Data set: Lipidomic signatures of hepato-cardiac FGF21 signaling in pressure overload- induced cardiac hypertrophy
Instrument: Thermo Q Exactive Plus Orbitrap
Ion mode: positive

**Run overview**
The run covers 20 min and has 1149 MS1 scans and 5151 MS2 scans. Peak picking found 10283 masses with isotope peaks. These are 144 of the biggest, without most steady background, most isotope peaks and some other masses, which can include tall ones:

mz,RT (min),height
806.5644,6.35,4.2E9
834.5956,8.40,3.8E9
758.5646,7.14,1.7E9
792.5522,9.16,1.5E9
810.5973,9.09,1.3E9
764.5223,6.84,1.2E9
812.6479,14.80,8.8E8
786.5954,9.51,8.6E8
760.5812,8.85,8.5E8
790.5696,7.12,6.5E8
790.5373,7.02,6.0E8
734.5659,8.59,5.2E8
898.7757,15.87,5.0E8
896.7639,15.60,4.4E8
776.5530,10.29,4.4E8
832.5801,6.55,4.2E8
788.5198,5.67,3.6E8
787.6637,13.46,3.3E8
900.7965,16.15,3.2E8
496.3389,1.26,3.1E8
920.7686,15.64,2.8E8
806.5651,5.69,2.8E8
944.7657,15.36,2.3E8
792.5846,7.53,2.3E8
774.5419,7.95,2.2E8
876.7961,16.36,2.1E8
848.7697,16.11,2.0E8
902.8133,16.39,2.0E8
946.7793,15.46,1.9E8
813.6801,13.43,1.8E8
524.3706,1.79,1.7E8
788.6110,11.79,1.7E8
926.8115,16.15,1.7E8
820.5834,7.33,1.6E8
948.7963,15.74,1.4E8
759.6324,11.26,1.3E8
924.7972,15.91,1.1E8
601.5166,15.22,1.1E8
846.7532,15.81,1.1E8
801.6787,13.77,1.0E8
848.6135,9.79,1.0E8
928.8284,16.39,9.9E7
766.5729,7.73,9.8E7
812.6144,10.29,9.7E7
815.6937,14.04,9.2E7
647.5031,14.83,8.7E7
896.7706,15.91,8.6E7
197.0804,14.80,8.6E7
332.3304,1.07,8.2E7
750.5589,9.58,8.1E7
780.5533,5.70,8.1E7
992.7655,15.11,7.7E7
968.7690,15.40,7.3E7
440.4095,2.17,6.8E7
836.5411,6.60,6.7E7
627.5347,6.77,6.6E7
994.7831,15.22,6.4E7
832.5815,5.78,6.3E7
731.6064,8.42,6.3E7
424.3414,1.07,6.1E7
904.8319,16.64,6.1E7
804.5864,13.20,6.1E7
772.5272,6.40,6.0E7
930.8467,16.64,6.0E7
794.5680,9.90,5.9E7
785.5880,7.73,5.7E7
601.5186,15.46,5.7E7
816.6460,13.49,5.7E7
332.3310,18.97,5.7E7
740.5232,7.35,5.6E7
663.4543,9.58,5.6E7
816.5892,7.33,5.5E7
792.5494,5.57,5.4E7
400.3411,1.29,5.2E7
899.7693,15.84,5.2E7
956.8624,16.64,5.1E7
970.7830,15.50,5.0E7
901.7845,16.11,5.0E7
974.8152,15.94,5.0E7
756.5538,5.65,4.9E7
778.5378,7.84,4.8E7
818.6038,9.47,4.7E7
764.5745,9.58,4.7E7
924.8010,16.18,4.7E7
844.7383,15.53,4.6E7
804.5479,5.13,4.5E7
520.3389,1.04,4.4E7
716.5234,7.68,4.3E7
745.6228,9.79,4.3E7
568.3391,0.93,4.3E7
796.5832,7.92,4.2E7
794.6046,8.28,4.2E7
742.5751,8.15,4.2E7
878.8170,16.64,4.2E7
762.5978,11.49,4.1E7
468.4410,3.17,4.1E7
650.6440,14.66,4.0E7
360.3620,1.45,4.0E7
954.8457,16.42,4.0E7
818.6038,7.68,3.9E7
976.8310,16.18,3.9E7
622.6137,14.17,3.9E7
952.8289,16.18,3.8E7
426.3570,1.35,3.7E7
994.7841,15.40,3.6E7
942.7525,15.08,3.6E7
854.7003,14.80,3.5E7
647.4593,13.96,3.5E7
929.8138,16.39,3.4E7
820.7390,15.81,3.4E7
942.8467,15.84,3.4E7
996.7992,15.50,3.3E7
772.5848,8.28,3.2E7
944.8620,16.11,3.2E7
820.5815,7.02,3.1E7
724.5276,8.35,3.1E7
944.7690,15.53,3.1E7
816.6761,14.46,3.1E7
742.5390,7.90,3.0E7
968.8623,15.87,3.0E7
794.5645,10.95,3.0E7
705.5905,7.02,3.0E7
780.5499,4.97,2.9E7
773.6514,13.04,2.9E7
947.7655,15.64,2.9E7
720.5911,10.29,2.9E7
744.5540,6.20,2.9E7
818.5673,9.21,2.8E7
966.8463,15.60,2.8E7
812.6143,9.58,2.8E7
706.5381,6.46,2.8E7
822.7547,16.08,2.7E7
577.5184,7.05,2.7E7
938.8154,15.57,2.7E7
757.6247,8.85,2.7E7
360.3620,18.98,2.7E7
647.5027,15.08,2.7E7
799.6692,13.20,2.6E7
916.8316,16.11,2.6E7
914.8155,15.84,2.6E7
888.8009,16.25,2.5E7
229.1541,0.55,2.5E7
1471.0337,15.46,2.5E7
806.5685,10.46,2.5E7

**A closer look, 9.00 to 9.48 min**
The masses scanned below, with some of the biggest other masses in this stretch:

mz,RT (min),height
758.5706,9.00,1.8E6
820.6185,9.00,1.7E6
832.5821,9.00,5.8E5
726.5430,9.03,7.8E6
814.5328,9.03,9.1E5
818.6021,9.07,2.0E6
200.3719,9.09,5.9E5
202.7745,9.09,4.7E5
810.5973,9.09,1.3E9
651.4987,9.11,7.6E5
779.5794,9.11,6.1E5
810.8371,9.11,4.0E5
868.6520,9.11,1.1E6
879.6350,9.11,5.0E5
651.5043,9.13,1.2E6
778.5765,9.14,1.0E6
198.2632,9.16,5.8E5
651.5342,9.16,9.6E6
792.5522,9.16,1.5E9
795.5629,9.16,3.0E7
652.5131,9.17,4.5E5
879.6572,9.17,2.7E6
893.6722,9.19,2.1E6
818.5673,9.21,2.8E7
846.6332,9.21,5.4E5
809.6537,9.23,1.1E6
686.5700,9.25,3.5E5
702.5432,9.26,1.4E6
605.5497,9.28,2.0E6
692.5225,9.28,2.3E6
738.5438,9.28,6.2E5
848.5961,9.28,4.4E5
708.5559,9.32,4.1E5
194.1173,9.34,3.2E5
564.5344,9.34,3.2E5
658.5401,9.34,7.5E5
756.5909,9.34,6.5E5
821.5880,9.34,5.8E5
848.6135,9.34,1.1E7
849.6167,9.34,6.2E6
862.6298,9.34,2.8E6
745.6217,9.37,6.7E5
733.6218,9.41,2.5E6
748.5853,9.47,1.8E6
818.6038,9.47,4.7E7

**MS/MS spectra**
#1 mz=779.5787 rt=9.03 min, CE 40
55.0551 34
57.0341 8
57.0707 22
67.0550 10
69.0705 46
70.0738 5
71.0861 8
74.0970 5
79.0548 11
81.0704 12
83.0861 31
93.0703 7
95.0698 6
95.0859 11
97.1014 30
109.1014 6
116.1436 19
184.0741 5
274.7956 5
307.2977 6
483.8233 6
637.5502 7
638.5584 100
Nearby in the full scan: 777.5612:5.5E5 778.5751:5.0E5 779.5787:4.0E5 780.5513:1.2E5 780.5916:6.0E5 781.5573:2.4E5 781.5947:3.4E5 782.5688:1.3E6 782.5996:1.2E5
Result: Tentative composition C45H81NO7P+. The selected precursor is its M+1 isotope peak. (p = 0.75)

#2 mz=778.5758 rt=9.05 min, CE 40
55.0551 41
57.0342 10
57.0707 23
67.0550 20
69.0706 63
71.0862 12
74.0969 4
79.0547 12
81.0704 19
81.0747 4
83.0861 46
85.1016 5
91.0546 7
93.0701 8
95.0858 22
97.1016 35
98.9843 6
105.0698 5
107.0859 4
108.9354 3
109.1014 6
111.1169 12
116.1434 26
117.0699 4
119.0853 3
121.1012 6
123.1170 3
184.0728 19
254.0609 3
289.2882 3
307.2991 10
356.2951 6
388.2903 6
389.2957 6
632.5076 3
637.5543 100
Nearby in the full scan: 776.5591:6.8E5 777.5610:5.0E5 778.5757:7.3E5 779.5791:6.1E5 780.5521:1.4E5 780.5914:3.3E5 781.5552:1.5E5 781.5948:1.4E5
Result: The ion is C45H81NO7P+. (p = 0.92). Class: Glycerophospholipids. This scan alone may not settle the call.
Fragment ions: 55.0551 C4H7+; 57.0342 C3H5O+; 57.0707 C4H9+; 67.0550 C5H7+; 69.0706 C5H9+; 71.0862 C5H11+; 79.0547 C6H7+; 81.0704 C6H9+; 83.0861 C6H11+; 85.1016 C6H13+; 91.0546 C7H7+; 93.0701 C7H9+; 95.0858 C7H11+; 97.1016 C7H13+; 98.9843 H4O4P+; 105.0698 C8H9+; 109.1014 C8H13+; 111.1169 C8H15+; 116.1434 C7H18N+; 121.1012 C9H13+; 184.0728 C5H15NO4P+; 307.2991 C21H39O+; 356.2951 C24H38NO+

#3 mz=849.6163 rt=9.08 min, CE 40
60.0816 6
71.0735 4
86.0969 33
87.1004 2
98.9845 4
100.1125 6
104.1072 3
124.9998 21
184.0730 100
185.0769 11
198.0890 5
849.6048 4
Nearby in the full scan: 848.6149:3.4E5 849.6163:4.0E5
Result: Tentative composition C49H87NO8P+.

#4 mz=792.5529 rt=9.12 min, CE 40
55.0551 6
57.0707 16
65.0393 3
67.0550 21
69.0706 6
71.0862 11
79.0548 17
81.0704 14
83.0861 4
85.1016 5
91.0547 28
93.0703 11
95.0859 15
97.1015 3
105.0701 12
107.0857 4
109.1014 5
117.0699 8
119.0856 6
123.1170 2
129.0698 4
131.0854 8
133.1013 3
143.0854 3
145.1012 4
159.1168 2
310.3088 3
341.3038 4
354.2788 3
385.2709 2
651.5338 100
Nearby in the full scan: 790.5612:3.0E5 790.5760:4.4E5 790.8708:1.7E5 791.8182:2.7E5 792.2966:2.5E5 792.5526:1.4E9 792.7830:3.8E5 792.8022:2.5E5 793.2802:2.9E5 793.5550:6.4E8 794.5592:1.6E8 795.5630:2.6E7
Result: phosphatidylethanolamine; PE 40:6; C45H78NO8P; [M+H]+.
Fragment ions: 55.0551 C4H7+; 57.0707 C4H9+; 67.0550 C5H7+; 69.0706 C5H9+; 71.0862 C5H11+; 79.0548 C6H7+; 81.0704 C6H9+; 85.1016 C6H13+; 91.0547 C7H7+; 93.0703 C7H9+; 95.0859 C7H11+; 105.0701 C8H9+; 107.0857 C8H11+; 109.1014 C8H13+; 117.0699 C9H9+; 119.0856 C9H11+; 131.0854 C10H11+

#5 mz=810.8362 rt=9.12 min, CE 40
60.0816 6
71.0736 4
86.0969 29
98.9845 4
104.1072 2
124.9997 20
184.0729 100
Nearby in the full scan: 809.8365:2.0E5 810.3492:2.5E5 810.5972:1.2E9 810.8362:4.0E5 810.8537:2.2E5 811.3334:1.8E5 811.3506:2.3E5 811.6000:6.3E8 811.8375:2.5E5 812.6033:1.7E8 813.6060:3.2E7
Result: Small ions: 86.0969 C5H12N+, 60.0816 C3H10N+. The spectrum may be mixed.

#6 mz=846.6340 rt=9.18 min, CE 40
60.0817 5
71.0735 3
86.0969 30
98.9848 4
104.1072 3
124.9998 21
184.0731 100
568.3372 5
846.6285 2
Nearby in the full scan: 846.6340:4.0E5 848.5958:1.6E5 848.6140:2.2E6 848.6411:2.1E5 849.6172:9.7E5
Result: Lipid: PC O-42:7 (C50H88NO7P, [M+H]+). Sum composition; the individual chains are not resolved.
Fragment ions: 60.0817 C3H10N+; 86.0969 C5H12N+; 124.9998 C2H6O4P+; 184.0731 C5H15NO4P+

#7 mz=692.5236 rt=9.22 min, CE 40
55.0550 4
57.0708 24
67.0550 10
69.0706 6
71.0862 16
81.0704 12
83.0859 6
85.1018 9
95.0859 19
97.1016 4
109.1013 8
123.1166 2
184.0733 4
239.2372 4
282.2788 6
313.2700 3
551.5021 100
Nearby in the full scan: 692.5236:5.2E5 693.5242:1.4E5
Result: Fragments are those of a phosphatidylethanolamine. Mass fits PE 32:0, C37H74NO8P, as [M+H]+.
Fragment ions: 57.0708 C4H9+; 67.0550 C5H7+; 69.0706 C5H9+; 71.0862 C5H11+; 81.0704 C6H9+; 83.0859 C6H11+; 85.1018 C6H13+; 95.0859 C7H11+; 97.1016 C7H13+; 109.1013 C8H13+; 239.2372 C16H31O+; 282.2788 C18H36NO+; 551.5021 C35H67O4+ loss of C2H8NO4P

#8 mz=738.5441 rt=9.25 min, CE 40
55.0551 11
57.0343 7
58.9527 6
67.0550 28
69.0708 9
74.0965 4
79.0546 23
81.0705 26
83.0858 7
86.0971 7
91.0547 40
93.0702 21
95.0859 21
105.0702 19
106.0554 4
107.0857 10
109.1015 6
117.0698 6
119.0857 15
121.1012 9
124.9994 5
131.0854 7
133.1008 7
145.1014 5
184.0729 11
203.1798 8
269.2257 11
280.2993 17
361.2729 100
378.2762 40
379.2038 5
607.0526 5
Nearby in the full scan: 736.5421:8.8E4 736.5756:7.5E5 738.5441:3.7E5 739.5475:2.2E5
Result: The ion is C42H77NO7P+. (p = 1.00). Class: Glycerophospholipids.
Fragment ions: 55.0551 C4H7+; 57.0343 C3H5O+; 67.0550 C5H7+; 69.0708 C5H9+; 74.0965 C4H12N+; 79.0546 C6H7+; 81.0705 C6H9+; 83.0858 C6H11+; 86.0971 C5H12N+; 91.0547 C7H7+; 93.0702 C7H9+; 95.0859 C7H11+; 105.0702 C8H9+; 107.0857 C8H11+; 109.1015 C8H13+; 117.0698 C9H9+; 119.0857 C9H11+; 121.1012 C9H13+; 124.9994 C2H6O4P+; 131.0854 C10H11+; 133.1008 C10H13+; 145.1014 C11H13+; 184.0729 C5H15NO4P+; 203.1798 C15H23+; 269.2257 C20H29+; 280.2993 C19H38N+; 361.2729 C23H37O3+; 378.2762 C19H41NO4P+; 379.2038 C21H32O4P+

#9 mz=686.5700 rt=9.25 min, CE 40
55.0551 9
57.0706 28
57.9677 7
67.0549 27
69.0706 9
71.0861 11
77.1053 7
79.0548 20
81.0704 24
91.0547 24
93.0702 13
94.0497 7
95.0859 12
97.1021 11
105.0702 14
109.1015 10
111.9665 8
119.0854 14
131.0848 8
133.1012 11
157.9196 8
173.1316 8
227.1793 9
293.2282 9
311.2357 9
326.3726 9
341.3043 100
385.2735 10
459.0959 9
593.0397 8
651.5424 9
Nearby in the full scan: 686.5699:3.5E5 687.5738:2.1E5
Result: Fragments are those of a diacylglycerol. Mass fits DG 18:0_22:6, C43H72O5, as [M+NH4]+.
Fragment ions: 55.0551 C4H7+; 57.0706 C4H9+; 67.0549 C5H7+; 69.0706 C5H9+; 71.0861 C5H11+; 79.0548 C6H7+; 81.0704 C6H9+; 91.0547 C7H7+; 93.0702 C7H9+; 94.0497 C2H8NO3+; 95.0859 C7H11+; 97.1021 C7H13+; 105.0702 C8H9+; 109.1015 C8H13+; 119.0854 C9H11+; 133.1012 C10H13+; 227.1793 C17H23+; 293.2282 C22H29+; 341.3043 C21H41O3+; 385.2735 C25H37O3+

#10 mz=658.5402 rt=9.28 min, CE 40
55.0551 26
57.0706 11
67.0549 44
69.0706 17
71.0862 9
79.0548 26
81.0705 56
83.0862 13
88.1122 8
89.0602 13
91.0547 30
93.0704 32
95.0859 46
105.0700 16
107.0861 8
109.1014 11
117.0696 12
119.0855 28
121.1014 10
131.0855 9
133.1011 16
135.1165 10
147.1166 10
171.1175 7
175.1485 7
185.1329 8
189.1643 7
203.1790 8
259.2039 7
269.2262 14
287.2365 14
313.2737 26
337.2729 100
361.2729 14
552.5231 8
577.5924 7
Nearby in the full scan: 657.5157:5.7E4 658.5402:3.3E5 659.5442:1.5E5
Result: The ion is C41H72NO5+. (p = 1.00). Class: Glycerolipids.
Fragment ions: 55.0551 C4H7+; 57.0706 C4H9+; 67.0549 C5H7+; 69.0706 C5H9+; 71.0862 C5H11+; 79.0548 C6H7+; 81.0705 C6H9+; 83.0862 C6H11+; 91.0547 C7H7+; 93.0704 C7H9+; 95.0859 C7H11+; 105.0700 C8H9+; 107.0861 C8H11+; 109.1014 C8H13+; 117.0696 C9H9+; 119.0855 C9H11+; 121.1014 C9H13+; 131.0855 C10H11+; 133.1011 C10H13+; 135.1165 C10H15+; 147.1166 C11H15+; 171.1175 C13H15+; 175.1485 C13H19+; 185.1329 C14H17+; 189.1643 C14H21+; 203.1790 C15H23+; 269.2262 C20H29+; 287.2365 C20H31O+; 313.2737 C19H37O3+; 337.2729 C21H37O3+; 361.2729 C23H37O3+

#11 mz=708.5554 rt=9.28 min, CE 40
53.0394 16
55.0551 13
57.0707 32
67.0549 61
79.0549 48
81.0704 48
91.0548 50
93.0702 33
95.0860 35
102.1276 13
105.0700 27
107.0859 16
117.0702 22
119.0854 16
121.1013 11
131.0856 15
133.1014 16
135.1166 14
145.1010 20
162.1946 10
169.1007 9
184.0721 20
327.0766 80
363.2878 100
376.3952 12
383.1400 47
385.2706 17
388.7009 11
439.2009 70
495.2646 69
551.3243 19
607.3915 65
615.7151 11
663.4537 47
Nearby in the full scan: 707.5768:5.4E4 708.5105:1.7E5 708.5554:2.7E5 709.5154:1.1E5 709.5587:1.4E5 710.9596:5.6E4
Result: The ion is C43H75NNaO5+. Another ion of the same compound would help confirm this. (p = 0.97).
Fragment ions: 53.0394 C4H5+; 55.0551 C4H7+; 57.0707 C4H9+; 67.0549 C5H7+; 79.0549 C6H7+; 81.0704 C6H9+; 91.0548 C7H7+; 93.0702 C7H9+; 95.0860 C7H11+; 102.1276 C6H16N+; 105.0700 C8H9+; 107.0859 C8H11+; 117.0702 C9H9+; 119.0854 C9H11+; 121.1013 C9H13+; 131.0856 C10H11+; 133.1014 C10H13+; 135.1166 C10H15+; 145.1010 C11H13+; 169.1007 C13H13+; 363.2878 C21H40NaO3+; 376.3952 C26H50N+; 385.2706 C23H38NaO3+

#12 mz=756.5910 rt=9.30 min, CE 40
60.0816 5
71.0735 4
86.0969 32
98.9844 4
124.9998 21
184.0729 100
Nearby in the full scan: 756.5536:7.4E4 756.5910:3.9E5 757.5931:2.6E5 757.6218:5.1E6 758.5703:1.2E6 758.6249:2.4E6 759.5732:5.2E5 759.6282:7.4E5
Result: The ion is C43H83NO7P+. (p = 0.99). Class: Glycerophospholipids.
Fragment ions: 60.0816 C3H10N+; 86.0969 C5H12N+; 98.9844 H4O4P+; 124.9998 C2H6O4P+; 184.0729 C5H15NO4P+

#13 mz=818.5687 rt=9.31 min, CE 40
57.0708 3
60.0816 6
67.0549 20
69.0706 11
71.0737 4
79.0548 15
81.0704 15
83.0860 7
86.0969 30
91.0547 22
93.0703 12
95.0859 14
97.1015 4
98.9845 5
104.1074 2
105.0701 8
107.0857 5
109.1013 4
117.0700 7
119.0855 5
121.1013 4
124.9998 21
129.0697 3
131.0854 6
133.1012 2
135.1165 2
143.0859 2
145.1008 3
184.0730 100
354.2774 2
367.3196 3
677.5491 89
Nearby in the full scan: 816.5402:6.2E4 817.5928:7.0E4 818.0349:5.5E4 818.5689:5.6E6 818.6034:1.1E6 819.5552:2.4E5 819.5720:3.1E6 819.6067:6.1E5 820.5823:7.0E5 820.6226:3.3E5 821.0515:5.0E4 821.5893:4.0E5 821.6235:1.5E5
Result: The ion is C47H81NO8P+. (p = 0.96). Class: Glycerophospholipids.
Fragment ions: 60.0816 C3H10N+; 67.0549 C5H7+; 69.0706 C5H9+; 79.0548 C6H7+; 81.0704 C6H9+; 83.0860 C6H11+; 86.0969 C5H12N+; 91.0547 C7H7+; 93.0703 C7H9+; 95.0859 C7H11+; 98.9845 H4O4P+; 105.0701 C8H9+; 107.0857 C8H11+; 109.1013 C8H13+; 117.0700 C9H9+; 119.0855 C9H11+; 121.1013 C9H13+; 124.9998 C2H6O4P+; 131.0854 C10H11+; 184.0730 C5H15NO4P+

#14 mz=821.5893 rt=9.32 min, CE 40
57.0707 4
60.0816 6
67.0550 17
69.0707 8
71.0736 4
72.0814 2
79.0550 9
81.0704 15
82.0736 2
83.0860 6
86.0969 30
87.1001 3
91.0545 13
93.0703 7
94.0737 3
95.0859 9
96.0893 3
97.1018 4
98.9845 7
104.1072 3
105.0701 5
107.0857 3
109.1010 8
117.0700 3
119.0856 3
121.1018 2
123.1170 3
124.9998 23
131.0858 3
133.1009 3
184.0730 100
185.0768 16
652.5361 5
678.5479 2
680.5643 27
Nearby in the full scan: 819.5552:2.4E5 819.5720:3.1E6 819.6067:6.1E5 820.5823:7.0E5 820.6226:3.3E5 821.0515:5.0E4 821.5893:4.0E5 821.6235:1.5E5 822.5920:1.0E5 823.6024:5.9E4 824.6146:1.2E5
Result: Tentative composition C45H87KN2O6P+. Another ion of the same compound would help confirm this. (p = 0.53).
Fragment ions: 57.0707 C4H9+; 60.0816 C3H10N+; 67.0550 C5H7+; 69.0707 C5H9+; 79.0550 C6H7+; 81.0704 C6H9+; 83.0860 C6H11+; 86.0969 C5H12N+; 91.0545 C7H7+; 93.0703 C7H9+; 95.0859 C7H11+; 97.1018 C7H13+; 105.0701 C8H9+; 109.1010 C8H13+

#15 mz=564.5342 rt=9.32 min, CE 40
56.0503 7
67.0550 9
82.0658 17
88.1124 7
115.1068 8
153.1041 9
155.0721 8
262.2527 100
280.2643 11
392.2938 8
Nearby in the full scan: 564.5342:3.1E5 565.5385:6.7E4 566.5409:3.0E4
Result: Likely formula C36H69NO3 ([M+H]+, ion C36H70NO3+). (p = 0.92).
Fragment ions: 56.0503 C3H6N+; 67.0550 C5H7+; 82.0658 C5H8N+; 88.1124 C5H14N+; 262.2527 C18H32N+; 280.2643 C18H34NO+

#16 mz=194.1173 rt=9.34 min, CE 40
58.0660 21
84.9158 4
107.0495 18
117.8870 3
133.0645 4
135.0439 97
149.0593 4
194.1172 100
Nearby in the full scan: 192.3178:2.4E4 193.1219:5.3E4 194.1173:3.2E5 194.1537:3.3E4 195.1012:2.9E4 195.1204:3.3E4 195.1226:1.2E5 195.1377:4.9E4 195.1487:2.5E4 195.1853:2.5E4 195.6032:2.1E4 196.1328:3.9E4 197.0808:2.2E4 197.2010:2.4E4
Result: Neutral losses: C3H9N to 135.0439. Small ions: 58.0660 C3H8N+.

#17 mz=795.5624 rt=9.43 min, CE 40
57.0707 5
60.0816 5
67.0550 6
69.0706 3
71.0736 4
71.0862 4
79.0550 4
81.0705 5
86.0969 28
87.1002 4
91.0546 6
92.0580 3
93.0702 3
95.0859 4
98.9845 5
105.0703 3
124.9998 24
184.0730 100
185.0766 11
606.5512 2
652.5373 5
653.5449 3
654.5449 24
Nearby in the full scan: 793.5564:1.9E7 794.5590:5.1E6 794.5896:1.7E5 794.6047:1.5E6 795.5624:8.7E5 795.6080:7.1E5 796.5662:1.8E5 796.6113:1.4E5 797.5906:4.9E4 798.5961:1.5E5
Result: Neutral losses: C2H8NO4P to 654.5449. Small ions: 91.0546 C7H7+, 86.0969 C5H12N+, 67.0550 C5H7+, 60.0816 C3H10N+.

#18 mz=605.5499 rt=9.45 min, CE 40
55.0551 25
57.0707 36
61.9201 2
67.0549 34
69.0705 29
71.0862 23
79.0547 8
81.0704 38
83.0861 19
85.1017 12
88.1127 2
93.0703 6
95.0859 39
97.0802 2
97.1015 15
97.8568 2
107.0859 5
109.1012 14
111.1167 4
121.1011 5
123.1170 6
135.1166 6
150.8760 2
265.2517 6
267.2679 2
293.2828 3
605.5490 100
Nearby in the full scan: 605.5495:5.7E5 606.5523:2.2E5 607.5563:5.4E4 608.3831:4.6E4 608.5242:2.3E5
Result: The ion is C39H73O4+. (p = 1.00). Class: Glycerolipids.
Fragment ions: 55.0551 C4H7+; 57.0707 C4H9+; 67.0549 C5H7+; 69.0705 C5H9+; 71.0862 C5H11+; 79.0547 C6H7+; 81.0704 C6H9+; 83.0861 C6H11+; 85.1017 C6H13+; 93.0703 C7H9+; 95.0859 C7H11+; 97.1015 C7H13+; 107.0859 C8H11+; 109.1012 C8H13+; 111.1167 C8H15+; 121.1011 C9H13+; 123.1170 C9H15+; 135.1166 C10H15+; 267.2679 C18H35O+; 605.5490 precursor

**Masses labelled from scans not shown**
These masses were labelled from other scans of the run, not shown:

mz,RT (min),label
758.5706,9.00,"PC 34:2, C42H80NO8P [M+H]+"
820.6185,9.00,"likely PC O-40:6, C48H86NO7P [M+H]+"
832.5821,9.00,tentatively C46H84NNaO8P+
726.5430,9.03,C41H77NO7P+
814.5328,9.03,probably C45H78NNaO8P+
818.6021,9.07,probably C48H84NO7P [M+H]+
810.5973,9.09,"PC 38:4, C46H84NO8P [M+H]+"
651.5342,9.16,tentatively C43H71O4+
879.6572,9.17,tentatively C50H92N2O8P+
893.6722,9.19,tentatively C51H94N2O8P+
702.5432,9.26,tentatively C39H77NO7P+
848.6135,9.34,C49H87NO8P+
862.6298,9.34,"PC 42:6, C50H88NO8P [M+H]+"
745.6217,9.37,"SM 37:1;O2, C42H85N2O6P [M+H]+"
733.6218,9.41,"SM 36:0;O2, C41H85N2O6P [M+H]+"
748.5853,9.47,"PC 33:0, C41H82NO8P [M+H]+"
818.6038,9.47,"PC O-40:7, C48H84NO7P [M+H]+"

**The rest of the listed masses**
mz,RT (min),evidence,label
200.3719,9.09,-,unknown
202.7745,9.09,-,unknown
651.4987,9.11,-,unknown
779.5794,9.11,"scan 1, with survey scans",probably an isotope peak of 778.5765
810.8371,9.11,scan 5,unknown
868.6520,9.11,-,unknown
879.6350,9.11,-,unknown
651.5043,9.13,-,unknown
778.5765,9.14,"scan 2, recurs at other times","probably C45H81NO7P+ (perhaps background, or a peak's tail)"
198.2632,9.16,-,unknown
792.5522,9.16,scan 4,"PE 40:6, C45H78NO8P [M+H]+"
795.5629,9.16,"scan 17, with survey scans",probably an isotope peak of 792.5522
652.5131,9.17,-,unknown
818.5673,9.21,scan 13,C47H81NO8P+
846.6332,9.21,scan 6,"PC O-42:7, C50H88NO7P [M+H]+"
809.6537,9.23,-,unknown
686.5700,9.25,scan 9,"DG 18:0_22:6, C43H72O5 [M+NH4]+"
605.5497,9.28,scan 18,C39H73O4+
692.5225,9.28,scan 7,"PE 32:0, C37H74NO8P [M+H]+"
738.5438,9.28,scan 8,C42H77NO7P+
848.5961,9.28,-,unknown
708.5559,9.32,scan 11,probably C43H75NNaO5+
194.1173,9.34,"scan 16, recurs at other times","unknown (perhaps background, or a peak's tail)"
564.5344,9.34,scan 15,probably C36H69NO3 [M+H]+
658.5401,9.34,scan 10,C41H72NO5+
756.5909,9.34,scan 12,C43H83NO7P+
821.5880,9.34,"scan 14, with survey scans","probably an isotope peak of 820.5829, and not the ion that its scan alone suggests"
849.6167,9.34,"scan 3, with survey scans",probably an isotope peak of 848.6135